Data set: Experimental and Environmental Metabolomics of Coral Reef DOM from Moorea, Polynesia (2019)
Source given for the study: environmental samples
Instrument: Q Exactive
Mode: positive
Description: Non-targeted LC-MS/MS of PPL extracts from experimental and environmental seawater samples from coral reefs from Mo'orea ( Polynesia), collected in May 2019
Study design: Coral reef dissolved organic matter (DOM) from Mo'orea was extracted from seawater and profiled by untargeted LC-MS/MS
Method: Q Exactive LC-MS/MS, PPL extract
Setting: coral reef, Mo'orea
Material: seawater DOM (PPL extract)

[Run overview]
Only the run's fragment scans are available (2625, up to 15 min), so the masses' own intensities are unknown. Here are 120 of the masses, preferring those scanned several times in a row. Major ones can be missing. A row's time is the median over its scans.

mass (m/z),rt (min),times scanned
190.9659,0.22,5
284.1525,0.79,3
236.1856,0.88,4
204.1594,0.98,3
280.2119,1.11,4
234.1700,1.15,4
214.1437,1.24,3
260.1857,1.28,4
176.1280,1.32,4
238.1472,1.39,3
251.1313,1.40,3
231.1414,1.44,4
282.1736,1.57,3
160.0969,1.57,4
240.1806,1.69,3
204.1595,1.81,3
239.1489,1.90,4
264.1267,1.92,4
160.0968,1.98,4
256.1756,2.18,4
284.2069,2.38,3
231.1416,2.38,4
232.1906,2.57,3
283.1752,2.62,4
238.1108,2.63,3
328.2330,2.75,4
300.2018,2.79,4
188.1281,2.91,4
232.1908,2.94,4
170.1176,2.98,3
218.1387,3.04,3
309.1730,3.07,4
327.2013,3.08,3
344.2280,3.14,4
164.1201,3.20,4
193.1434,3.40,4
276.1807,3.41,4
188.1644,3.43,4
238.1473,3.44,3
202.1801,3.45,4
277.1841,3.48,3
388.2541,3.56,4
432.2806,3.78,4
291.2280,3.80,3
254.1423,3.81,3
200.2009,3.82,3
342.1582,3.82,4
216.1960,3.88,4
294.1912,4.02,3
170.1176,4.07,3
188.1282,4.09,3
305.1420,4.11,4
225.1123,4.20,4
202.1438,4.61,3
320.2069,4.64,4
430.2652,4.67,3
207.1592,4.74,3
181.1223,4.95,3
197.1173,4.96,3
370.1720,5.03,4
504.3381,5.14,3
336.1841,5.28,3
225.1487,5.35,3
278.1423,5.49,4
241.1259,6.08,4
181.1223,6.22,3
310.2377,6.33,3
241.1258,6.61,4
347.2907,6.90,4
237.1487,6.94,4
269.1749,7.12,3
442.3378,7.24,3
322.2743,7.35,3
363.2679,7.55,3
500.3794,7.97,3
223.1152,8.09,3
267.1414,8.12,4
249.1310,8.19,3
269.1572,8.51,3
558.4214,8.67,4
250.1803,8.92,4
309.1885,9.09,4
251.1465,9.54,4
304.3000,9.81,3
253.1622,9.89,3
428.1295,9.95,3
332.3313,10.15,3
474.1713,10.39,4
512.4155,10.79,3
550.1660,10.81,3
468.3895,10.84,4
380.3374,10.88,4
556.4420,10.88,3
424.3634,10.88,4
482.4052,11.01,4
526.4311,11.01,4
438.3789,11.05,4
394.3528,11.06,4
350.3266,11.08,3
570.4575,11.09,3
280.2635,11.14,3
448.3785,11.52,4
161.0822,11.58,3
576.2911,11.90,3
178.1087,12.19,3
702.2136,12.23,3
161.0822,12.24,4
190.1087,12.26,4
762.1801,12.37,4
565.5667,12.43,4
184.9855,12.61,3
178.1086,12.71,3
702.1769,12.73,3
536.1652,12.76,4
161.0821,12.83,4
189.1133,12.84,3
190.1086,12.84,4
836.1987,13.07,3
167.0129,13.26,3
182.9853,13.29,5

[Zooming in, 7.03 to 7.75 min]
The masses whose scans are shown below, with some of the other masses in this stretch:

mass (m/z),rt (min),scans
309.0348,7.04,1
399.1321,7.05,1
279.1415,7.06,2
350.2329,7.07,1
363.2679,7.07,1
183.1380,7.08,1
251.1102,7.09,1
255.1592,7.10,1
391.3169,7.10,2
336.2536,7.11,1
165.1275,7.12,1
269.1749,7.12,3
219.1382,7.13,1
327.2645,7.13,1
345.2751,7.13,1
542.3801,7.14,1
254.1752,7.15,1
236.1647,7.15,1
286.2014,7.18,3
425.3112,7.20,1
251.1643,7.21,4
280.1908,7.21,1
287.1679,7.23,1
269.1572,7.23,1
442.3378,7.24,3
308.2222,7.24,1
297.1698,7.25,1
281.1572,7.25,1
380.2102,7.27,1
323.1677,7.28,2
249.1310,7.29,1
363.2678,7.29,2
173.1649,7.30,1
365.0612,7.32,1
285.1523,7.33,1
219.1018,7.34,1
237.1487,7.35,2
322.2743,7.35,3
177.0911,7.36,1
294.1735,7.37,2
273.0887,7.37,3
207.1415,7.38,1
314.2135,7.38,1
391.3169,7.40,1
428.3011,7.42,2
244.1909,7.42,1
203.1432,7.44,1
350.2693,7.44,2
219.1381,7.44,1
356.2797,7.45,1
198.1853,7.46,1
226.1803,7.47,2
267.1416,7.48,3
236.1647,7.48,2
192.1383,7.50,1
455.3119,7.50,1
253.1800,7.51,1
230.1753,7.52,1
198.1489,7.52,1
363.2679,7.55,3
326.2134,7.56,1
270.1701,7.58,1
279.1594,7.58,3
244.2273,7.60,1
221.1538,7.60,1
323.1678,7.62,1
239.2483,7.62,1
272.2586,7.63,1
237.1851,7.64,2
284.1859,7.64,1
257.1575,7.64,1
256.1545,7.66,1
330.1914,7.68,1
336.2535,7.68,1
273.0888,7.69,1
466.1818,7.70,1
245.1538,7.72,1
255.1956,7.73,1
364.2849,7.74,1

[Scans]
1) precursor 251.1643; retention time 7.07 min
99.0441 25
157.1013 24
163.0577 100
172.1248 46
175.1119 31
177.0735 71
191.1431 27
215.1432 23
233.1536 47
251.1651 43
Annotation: Ion C15H23O3+, likely [M+H]+ of C15H22O3; structure open. Estimated probability 0.85.
Peak formulas, by exact mass: 99.0441 = C5H7O2+; 157.1013 = C12H13+; 172.1248 = C13H16+•; 175.1119 = C12H15O+; 191.1431 = C13H19O+; 215.1432 = C15H19O+; 233.1536 = C15H21O2+; 251.1651 = precursor

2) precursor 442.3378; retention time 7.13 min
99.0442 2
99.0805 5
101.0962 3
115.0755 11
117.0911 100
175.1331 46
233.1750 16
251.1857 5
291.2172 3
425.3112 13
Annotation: Likely PPG (7), CC(O)COC(C)COC(C)COC(C)COC(C)COC(C)COC(C)CO (C21H44O8, [M+NH4]+). Estimated probability 0.76.
Chance of each structure for C21H44O8 [M+NH4]+: 76% PPG (7), CC(O)COC(C)COC(C)COC(C)COC(C)COC(C)COC(C)CO; 4% CC(O)COCC(C)OCC(C)OCC(C)OCC(C)OCC(C)OCC(C)O; 20% not listed
Peak formulas, by exact mass: 99.0805 = C6H11O+; 115.0755 = C6H11O2+; 117.0911 = C6H13O2+; 175.1331 = C9H19O3+; 233.1750 = C12H25O4+; 251.1857 = C12H27O5+; 425.3112 = C21H45O8+

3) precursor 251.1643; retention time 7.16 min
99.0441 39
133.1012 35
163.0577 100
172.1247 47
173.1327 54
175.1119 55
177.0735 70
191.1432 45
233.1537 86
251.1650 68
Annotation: Ion C15H23O3+, likely [M+H]+ of C15H22O3; structure open. Estimated probability 0.85.
Peak formulas, by exact mass: 99.0441 = C5H7O2+; 133.1012 = C10H13+; 172.1247 = C13H16+•; 173.1327 = C13H17+; 175.1119 = C12H15O+; 191.1432 = C13H19O+; 233.1537 = C15H21O2+; 251.1650 = precursor

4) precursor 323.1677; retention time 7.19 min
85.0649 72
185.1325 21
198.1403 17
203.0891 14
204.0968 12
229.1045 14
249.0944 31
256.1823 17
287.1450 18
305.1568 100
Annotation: Tentative composition C18H27O3S+. Estimated probability 0.82.
Peak formulas, by exact mass: 85.0649 = C5H9O+; 185.1325 = C14H17+; 198.1403 = C15H18+•; 203.0891 = C13H15S+; 204.0968 = C13H16S+•; 229.1045 = C15H17S+; 249.0944 = C14H17O2S+; 256.1823 = C18H24O+•; 305.1568 = C18H25O2S+

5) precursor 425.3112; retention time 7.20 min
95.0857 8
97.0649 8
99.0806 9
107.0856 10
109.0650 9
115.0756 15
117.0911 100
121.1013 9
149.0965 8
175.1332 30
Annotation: Elutes with scan 2, and the two masses fit one molecule, C21H44O8, as [M+NH4]+ there and [M+H]+ here. [M+H]+ of C21H44O8; probably PPG (7), CC(O)COC(C)COC(C)COC(C)COC(C)COC(C)COC(C)CO or a near isomer. Estimated probability 0.75.
Chance of each structure for C21H44O8 [M+H]+: 33% PPG (7), CC(O)COC(C)COC(C)COC(C)COC(C)COC(C)COC(C)CO; 5% OCCCOCCCOCCCOCCCOCCCOCCCOCCCO; 4% CC(O)COCC(C)OCC(C)OCC(C)OCC(C)OCC(C)OCC(C)O; 58% not listed
Peak formulas, by exact mass: 95.0857 = C7H11+; 97.0649 = C6H9O+; 99.0806 = C6H11O+; 107.0856 = C8H11+; 109.0650 = C7H9O+; 115.0756 = C6H11O2+; 117.0911 = C6H13O2+; 121.1013 = C9H13+; 149.0965 = C10H13O+; 175.1332 = C9H19O3+

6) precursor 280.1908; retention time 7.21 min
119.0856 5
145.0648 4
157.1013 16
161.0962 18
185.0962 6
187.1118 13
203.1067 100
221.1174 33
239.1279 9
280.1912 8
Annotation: Ion C16H26NO3+, likely [M+NH4]+ of C16H22O3; structure open. Estimated probability 0.89.
Peak formulas, by exact mass: 119.0856 = C9H11+; 145.0648 = C10H9O+; 161.0962 = C11H13O+; 185.0962 = C13H13O+; 187.1118 = C13H15O+; 203.1067 = C13H15O2+; 221.1174 = C13H17O3+; 280.1912 = precursor

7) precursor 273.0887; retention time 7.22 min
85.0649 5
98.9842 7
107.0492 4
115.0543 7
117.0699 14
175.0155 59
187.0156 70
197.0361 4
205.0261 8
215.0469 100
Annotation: Tentative composition C12H18O5P+. Estimated probability 0.78.
Peak formulas, by exact mass: 85.0649 = C5H9O+; 98.9842 = H4O4P+; 107.0492 = C7H7O+; 115.0543 = C9H7+; 117.0699 = C9H9+; 175.0155 = C6H8O4P+; 187.0156 = C7H8O4P+; 205.0261 = C7H10O5P+; 215.0469 = C9H12O4P+

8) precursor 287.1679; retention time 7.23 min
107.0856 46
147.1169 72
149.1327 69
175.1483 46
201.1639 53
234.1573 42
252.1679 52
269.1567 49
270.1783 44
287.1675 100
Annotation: Tentative composition C15H27O3S+. Another ion of the same compound would help confirm this. Estimated probability 0.63.
Peak formulas, by exact mass: 107.0856 = C8H11+; 147.1169 = C11H15+; 149.1327 = C11H17+; 175.1483 = C13H19+; 201.1639 = C15H21+; 269.1567 = C15H25O2S+; 287.1675 = precursor

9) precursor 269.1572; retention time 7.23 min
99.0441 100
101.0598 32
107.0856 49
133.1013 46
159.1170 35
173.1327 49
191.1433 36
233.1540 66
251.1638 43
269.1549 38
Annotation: Candidate ion formulas, none certain: C15H25O2S+, score 0.60. Under C15H25O2S+: peaks explained: 233.1540 C15H21O2+, 191.1433 C13H19O+, 173.1327 C13H17+, 159.1170 C12H15+, 133.1013 C10H13+, 107.0856 C8H11+, 101.0598 C5H9O2+, 99.0441 C5H7O2+.

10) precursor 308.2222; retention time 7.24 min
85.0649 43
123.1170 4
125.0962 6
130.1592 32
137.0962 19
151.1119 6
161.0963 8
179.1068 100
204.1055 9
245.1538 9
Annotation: Ion formula C18H30NO3+; adduct and structure open. Estimated probability 0.96.
Peak formulas, by exact mass: 85.0649 = C5H9O+; 125.0962 = C8H13O+; 130.1592 = C8H20N+; 137.0962 = C9H13O+; 151.1119 = C10H15O+; 161.0963 = C11H13O+; 179.1068 = C11H15O2+; 245.1538 = C16H21O2+

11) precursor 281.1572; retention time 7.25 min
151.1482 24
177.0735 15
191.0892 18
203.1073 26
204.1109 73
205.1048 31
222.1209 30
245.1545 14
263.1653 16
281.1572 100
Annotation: Low-mass fragments fit 151.1482 C11H19+.

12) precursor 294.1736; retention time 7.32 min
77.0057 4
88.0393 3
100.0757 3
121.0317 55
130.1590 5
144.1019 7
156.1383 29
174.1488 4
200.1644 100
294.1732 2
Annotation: Ion C13H28NO4S+, likely [M+H]+ of C13H27NO4S; structure open. Estimated probability 0.85.
Peak formulas, by exact mass: 77.0057 = C2H5OS+; 121.0317 = C4H9O2S+; 130.1590 = C8H20N+; 144.1019 = C7H14NO2+; 156.1383 = C9H18NO+; 174.1488 = C9H20NO2+; 200.1644 = C11H22NO2+; 294.1732 = precursor

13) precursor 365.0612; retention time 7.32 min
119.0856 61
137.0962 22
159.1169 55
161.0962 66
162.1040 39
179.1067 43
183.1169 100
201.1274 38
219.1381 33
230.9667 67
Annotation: Low-mass fragments fit 159.1169 C12H15+, 137.0962 C9H13O+, 119.0856 C9H11+.

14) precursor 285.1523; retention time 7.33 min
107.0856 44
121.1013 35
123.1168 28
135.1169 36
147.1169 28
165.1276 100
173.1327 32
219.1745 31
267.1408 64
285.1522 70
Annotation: Ion C15H25O3S+, likely [M+H]+ of C15H24O3S; structure open. Estimated probability 0.90.
Peak formulas, by exact mass: 107.0856 = C8H11+; 121.1013 = C9H13+; 123.1168 = C9H15+; 135.1169 = C10H15+; 147.1169 = C11H15+; 165.1276 = C11H17O+; 173.1327 = C13H17+; 219.1745 = C15H23O+; 267.1408 = C15H23O2S+; 285.1522 = precursor

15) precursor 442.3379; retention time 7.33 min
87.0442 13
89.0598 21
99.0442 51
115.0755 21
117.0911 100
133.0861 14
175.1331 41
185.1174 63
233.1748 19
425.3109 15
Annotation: [M+NH4]+ of C21H44O8; probably PPG (7), CC(O)COC(C)COC(C)COC(C)COC(C)COC(C)COC(C)CO or a near isomer. Estimated probability 0.77.
Chance of each structure for C21H44O8 [M+NH4]+: 42% PPG (7), CC(O)COC(C)COC(C)COC(C)COC(C)COC(C)COC(C)CO; 10% OCCCOCCCOCCCOCCCOCCCOCCCOCCCO; 7% CC(O)COCC(C)OCC(C)OCC(C)OCC(C)OCC(C)OCC(C)O; 41% not listed
Peak formulas, by exact mass: 87.0442 = C4H7O2+; 89.0598 = C4H9O2+; 99.0442 = C5H7O2+; 115.0755 = C6H11O2+; 117.0911 = C6H13O2+; 133.0861 = C6H13O3+; 175.1331 = C9H19O3+; 185.1174 = C10H17O3+; 233.1748 = C12H25O4+; 425.3109 = C21H45O8+

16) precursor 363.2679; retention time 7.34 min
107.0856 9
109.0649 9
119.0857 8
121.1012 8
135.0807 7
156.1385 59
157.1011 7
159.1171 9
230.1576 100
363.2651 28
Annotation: Low-mass fragments fit 159.1171 C12H15+, 157.1011 C12H13+, 156.1385 C9H18NO+, 135.0807 C9H11O+, 121.1012 C9H13+, 119.0857 C9H11+, 109.0649 C7H9O+, 107.0856 C8H11+. Candidate ion formulas, none certain: C18H39N2O3S+, score 0.08.

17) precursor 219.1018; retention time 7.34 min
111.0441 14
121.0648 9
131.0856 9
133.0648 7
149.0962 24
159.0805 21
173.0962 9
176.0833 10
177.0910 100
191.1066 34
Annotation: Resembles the [M+H-H2O]+ spectrum of 7,8-dihydroxy-3,5,7-trimethyl-8H-isochromen-6-one (CC1=CC2=C(C)C(=O)C(C)(O)C(O)C2=CO1, m/z 205.0859); the precursor differs by +CH2. That gives C13H15O3+. The scaffold is a hypothesis.
Peak formulas, by exact mass: 121.0648 = C8H9O+; 131.0856 = C10H11+; 133.0648 = C9H9O+; 149.0962 = C10H13O+; 159.0805 = C11H11O+; 173.0962 = C12H13O+; 176.0833 = C11H12O2+•; 177.0910 = C11H13O2+; 191.1066 = C12H15O2+

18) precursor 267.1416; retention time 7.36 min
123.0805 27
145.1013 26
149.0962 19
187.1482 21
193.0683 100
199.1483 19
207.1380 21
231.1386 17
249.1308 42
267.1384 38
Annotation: Tentative composition C15H23O2S+. A better scan would help confirm this. Estimated probability 0.84.
Peak formulas, by exact mass: 123.0805 = C8H11O+; 145.1013 = C11H13+; 149.0962 = C10H13O+; 187.1482 = C14H19+; 193.0683 = C11H13OS+; 199.1483 = C15H19+; 207.1380 = C13H19O2+; 231.1386 = C15H19O2+; 249.1308 = C15H21OS+; 267.1384 = precursor

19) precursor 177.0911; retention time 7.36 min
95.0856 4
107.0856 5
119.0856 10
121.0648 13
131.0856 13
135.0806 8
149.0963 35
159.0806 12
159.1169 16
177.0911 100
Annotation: Ion formula C11H13O2+; adduct and structure open. Estimated probability 0.99.
Peak formulas, by exact mass: 95.0856 = C7H11+; 107.0856 = C8H11+; 119.0856 = C9H11+; 121.0648 = C8H9O+; 131.0856 = C10H11+; 135.0806 = C9H11O+; 149.0963 = C10H13O+; 159.0806 = C11H11O+; 177.0911 = precursor

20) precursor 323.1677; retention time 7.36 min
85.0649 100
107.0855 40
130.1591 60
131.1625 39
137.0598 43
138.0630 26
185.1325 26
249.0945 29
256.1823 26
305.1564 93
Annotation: Precursor loses H2O to 305.1564. Low-mass fragments fit 137.0598 C8H9O2+, 130.1591 C8H20N+, 107.0855 C8H11+, 85.0649 C5H9O+.

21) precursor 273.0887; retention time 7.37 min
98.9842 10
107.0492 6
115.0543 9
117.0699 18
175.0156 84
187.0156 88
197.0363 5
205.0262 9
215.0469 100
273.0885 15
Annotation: Tentative composition C12H18O5P+. Estimated probability 0.78.
Peak formulas, by exact mass: 98.9842 = H4O4P+; 107.0492 = C7H7O+; 115.0543 = C9H7+; 117.0699 = C9H9+; 175.0156 = C6H8O4P+; 187.0156 = C7H8O4P+; 197.0363 = C9H10O3P+; 205.0262 = C7H10O5P+; 215.0469 = C9H12O4P+; 273.0885 = precursor

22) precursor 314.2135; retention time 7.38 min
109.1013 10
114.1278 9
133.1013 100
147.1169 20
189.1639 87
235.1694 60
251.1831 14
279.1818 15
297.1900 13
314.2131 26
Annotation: Low-mass fragments fit 133.1013 C10H13+, 114.1278 C7H16N+, 109.1013 C8H13+.

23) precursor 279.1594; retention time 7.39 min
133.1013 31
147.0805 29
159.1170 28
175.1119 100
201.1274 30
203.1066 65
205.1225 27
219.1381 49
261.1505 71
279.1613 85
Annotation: Precursor loses C2H4O2 to 219.1381, C6H10O4 to 133.1013. Low-mass fragments fit 159.1170 C12H15+, 133.1013 C10H13+.

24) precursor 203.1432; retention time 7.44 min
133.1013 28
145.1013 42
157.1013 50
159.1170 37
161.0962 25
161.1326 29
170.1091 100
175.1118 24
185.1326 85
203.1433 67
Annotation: Ion formula C14H19O+; adduct and structure open. Estimated probability 1.00.
Peak formulas, by exact mass: 133.1013 = C10H13+; 145.1013 = C11H13+; 157.1013 = C12H13+; 159.1170 = C12H15+; 161.0962 = C11H13O+; 161.1326 = C12H17+; 170.1091 = C13H14+•; 175.1118 = C12H15O+; 185.1326 = C14H17+; 203.1433 = precursor

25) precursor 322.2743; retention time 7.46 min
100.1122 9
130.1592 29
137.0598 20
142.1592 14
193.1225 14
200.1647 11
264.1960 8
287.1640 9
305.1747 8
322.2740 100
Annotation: Ion formula C20H36NO2+; adduct and structure open. Estimated probability 1.00.
Peak formulas, by exact mass: 100.1122 = C6H14N+; 130.1592 = C8H20N+; 137.0598 = C8H9O2+; 142.1592 = C9H20N+; 193.1225 = C12H17O2+; 200.1647 = C11H22NO2+; 264.1960 = C16H26NO2+; 322.2740 = precursor

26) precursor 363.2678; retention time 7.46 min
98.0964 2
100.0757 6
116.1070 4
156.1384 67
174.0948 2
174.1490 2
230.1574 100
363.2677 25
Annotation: Low-mass fragments fit 156.1384 C9H18NO+, 100.0757 C5H10NO+. Candidate ion formulas, none certain: C18H39N2O3S+, score 0.14.

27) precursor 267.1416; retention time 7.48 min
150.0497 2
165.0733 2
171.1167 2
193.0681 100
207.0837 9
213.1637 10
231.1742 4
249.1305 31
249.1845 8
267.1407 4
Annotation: Tentative composition C15H23O2S+. A better scan would help confirm this. Estimated probability 0.89.
Peak formulas, by exact mass: 193.0681 = C11H13OS+; 207.0837 = C12H15OS+; 249.1305 = C15H21OS+; 267.1407 = precursor

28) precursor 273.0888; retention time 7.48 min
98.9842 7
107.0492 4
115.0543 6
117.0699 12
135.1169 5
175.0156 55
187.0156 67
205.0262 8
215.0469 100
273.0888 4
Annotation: Tentative composition C12H18O5P+. Estimated probability 0.78.
Peak formulas, by exact mass: 98.9842 = H4O4P+; 115.0543 = C9H7+; 117.0699 = C9H9+; 135.1169 = C10H15+; 175.0156 = C6H8O4P+; 187.0156 = C7H8O4P+; 205.0262 = C7H10O5P+; 215.0469 = C9H12O4P+; 273.0888 = precursor

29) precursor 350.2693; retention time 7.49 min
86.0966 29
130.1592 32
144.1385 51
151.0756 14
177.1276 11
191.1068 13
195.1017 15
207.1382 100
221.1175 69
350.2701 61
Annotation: Ion formula C21H36NO3+; adduct and structure open. Estimated probability 1.00.
Peak formulas, by exact mass: 86.0966 = C5H12N+; 130.1592 = C8H20N+; 144.1385 = C8H18NO+; 151.0756 = C9H11O2+; 177.1276 = C12H17O+; 191.1068 = C12H15O2+; 195.1017 = C11H15O3+; 207.1382 = C13H19O2+; 221.1175 = C13H17O3+; 350.2701 = precursor

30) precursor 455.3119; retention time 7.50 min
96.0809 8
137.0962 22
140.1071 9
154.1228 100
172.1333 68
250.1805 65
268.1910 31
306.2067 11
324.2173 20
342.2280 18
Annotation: Ion formula C24H43N2O6+; adduct and structure open. Estimated probability 0.91.
Peak formulas, by exact mass: 96.0809 = C6H10N+; 137.0962 = C9H13O+; 140.1071 = C8H14NO+; 154.1228 = C9H16NO+; 172.1333 = C9H18NO2+; 250.1805 = C15H24NO2+; 268.1910 = C15H26NO3+; 306.2067 = C18H28NO3+; 324.2173 = C18H30NO4+; 342.2280 = C18H32NO5+

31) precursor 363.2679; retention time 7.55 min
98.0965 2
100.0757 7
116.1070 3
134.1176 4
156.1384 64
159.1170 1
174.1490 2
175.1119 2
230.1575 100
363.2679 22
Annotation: Low-mass fragments fit 156.1384 C9H18NO+, 100.0757 C5H10NO+. Candidate ion formulas, none certain: C18H39N2O3S+, score 0.14.

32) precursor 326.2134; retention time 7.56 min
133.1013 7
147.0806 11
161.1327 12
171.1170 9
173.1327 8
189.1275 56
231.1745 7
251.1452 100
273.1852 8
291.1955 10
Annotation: Low-mass fragments fit 173.1327 C13H17+, 171.1170 C13H15+, 161.1327 C12H17+, 133.1013 C10H13+.

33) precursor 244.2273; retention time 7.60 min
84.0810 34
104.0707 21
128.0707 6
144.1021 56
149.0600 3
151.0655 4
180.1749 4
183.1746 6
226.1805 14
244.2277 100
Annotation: Ion formula C14H30NO2+; adduct and structure open. Estimated probability 0.99.
Peak formulas, by exact mass: 84.0810 = C5H10N+; 104.0707 = C4H10NO2+; 144.1021 = C7H14NO2+; 180.1749 = C12H22N+; 183.1746 = C12H23O+; 244.2277 = precursor

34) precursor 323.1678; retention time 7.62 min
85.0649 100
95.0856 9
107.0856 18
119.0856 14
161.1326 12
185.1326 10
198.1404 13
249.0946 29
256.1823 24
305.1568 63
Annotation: Tentative composition C18H27O3S+. Estimated probability 0.82.
Peak formulas, by exact mass: 85.0649 = C5H9O+; 95.0856 = C7H11+; 107.0856 = C8H11+; 119.0856 = C9H11+; 161.1326 = C12H17+; 185.1326 = C14H17+; 198.1404 = C15H18+•; 249.0946 = C14H17O2S+; 256.1823 = C18H24O+•; 305.1568 = C18H25O2S+

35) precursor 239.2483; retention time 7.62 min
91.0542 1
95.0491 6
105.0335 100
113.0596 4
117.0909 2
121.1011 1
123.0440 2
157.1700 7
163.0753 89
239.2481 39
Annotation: Low-mass fragments fit 157.1700 C9H21N2+.

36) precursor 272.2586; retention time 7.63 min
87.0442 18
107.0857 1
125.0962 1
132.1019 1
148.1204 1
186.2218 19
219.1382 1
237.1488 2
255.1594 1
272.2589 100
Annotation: [M]+ of C16H34NO2; probably 3-carboxypropyl-decyl-dimethylazanium, CCCCCCCCCC[N+](C)(C)CCCC(=O)O or a near isomer. Estimated probability 0.73.
Peak formulas, by exact mass: 87.0442 = C4H7O2+; 107.0857 = C8H11+; 125.0962 = C8H13O+; 132.1019 = C6H14NO2+; 186.2218 = C12H28N+; 272.2589 = precursor

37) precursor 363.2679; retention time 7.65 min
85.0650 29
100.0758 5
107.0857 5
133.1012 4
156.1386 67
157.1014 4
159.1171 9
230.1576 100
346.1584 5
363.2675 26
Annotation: Low-mass fragments fit 159.1171 C12H15+, 156.1386 C9H18NO+, 107.0857 C8H11+, 100.0758 C5H10NO+, 85.0650 C5H9O+. Candidate ion formulas, none certain: C18H39N2O3S+, score 0.08.

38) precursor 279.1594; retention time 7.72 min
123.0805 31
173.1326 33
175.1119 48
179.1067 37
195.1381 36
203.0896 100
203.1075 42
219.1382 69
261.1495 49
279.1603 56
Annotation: Ion formula C16H23O4+; adduct and structure open. Estimated probability 1.00.
Peak formulas, by exact mass: 123.0805 = C8H11O+; 173.1326 = C13H17+; 175.1119 = C12H15O+; 179.1067 = C11H15O2+; 195.1381 = C12H19O2+; 203.1075 = C13H15O2+; 219.1382 = C14H19O2+; 261.1495 = C16H21O3+; 279.1603 = precursor

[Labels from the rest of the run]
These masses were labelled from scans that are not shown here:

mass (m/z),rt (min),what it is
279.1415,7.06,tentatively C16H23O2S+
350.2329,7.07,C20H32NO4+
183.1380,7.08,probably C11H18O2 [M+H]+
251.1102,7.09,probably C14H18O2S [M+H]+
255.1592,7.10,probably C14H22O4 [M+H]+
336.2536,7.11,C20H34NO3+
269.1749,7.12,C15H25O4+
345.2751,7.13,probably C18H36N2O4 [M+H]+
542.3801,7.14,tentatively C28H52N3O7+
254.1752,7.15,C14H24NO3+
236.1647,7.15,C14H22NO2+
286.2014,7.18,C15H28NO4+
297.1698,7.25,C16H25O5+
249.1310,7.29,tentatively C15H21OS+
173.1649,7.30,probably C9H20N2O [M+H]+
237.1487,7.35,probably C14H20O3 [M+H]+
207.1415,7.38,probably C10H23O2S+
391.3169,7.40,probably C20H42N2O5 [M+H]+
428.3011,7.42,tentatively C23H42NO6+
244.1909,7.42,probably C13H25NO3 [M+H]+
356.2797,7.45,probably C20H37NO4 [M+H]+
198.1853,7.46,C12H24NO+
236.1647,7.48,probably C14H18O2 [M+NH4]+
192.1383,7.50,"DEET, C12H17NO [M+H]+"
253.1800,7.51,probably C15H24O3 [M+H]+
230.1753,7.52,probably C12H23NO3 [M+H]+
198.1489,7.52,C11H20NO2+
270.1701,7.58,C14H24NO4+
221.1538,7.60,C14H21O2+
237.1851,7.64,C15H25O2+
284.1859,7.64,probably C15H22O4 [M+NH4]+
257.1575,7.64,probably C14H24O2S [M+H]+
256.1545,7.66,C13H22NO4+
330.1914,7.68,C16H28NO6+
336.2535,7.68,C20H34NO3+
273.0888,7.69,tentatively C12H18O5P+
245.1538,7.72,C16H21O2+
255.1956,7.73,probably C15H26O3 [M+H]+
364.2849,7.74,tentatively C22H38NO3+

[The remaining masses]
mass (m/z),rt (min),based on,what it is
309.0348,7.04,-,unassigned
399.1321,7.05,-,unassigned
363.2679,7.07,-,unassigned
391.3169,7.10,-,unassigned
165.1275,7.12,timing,probably [M+H-H2O]+ of the molecule that gives 183.1380 (C11H18O2)
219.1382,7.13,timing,probably [M+H-2H2O]+ of the molecule that gives 255.1592 (C14H22O4)
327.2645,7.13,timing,probably [M+H-H2O]+ of the molecule that gives 345.2751 (C18H36N2O4)
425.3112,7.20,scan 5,"likely PPG (7) or an isomer, C21H44O8 [M+H]+, usually a lab contaminant"
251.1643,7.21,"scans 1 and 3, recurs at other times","probably C15H22O3 [M+H]+ (perhaps background, or a peak's tail)"
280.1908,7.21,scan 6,probably C16H22O3 [M+NH4]+
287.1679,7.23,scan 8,tentatively C15H27O3S+
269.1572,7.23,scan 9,unassigned
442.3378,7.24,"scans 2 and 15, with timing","probably [M+NH4]+ of the molecule that gives 425.3112 (likely PPG (7) or an isomer), usually a lab contaminant"
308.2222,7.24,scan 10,C18H30NO3+
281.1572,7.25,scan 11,unassigned
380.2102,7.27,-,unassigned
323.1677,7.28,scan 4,tentatively C18H27O3S+
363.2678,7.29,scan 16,unassigned
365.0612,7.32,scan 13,unassigned
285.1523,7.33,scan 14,probably C15H24O3S [M+H]+
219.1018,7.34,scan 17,C13H15O3+
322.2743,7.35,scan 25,C20H36NO2+
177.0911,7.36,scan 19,C11H13O2+
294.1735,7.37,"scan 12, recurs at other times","probably C13H27NO4S [M+H]+ (perhaps background, or a peak's tail)"
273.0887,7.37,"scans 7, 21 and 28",tentatively C12H18O5P+
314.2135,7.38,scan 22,unassigned
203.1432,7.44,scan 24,C14H19O+
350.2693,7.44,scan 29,C21H36NO3+
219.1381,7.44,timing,probably [M+H]+ of the molecule that gives 236.1647 (C14H18O2)
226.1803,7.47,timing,probably [M+H-H2O]+ of the molecule that gives 244.1909 (C13H25NO3)
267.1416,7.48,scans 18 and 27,tentatively C15H23O2S+
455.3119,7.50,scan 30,C24H43N2O6+
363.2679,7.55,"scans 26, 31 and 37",unassigned
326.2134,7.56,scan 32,unassigned
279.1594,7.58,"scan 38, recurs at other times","C16H23O4+ (perhaps background, or a peak's tail)"
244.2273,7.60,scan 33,C14H30NO2+
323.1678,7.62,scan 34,tentatively C18H27O3S+
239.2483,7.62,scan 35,unassigned
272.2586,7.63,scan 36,"likely 3-carboxypropyl-decyl-dimethylazanium or an isomer, C16H34NO2 [M]+, usually a lab contaminant"
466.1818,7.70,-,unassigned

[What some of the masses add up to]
- At 7.08 min, 2 masses probably come from one molecule, C11H18O2: 183.1380 [M+H]+ and 165.1275 [M+H-H2O]+.
- At 7.10 min, 2 masses probably come from one molecule, C14H22O4: 255.1592 [M+H]+ and 219.1382 [M+H-2H2O]+.
- At 7.13 min, 2 masses probably come from one molecule, C18H36N2O4: 345.2751 [M+H]+ and 327.2645 [M+H-H2O]+.
- At 7.20 min, 2 masses probably come from one molecule, likely PPG (7) or an isomer (C21H44O8), usually a lab contaminant: 425.3112 [M+H]+ and 442.3378 [M+NH4]+.
- At 7.42 min, 2 masses probably come from one molecule, C13H25NO3: 244.1909 [M+H]+ and 226.1803 [M+H-H2O]+.
- At 7.48 min, 2 masses probably come from one molecule, C14H18O2: 236.1647 [M+NH4]+ and 219.1381 [M+H]+.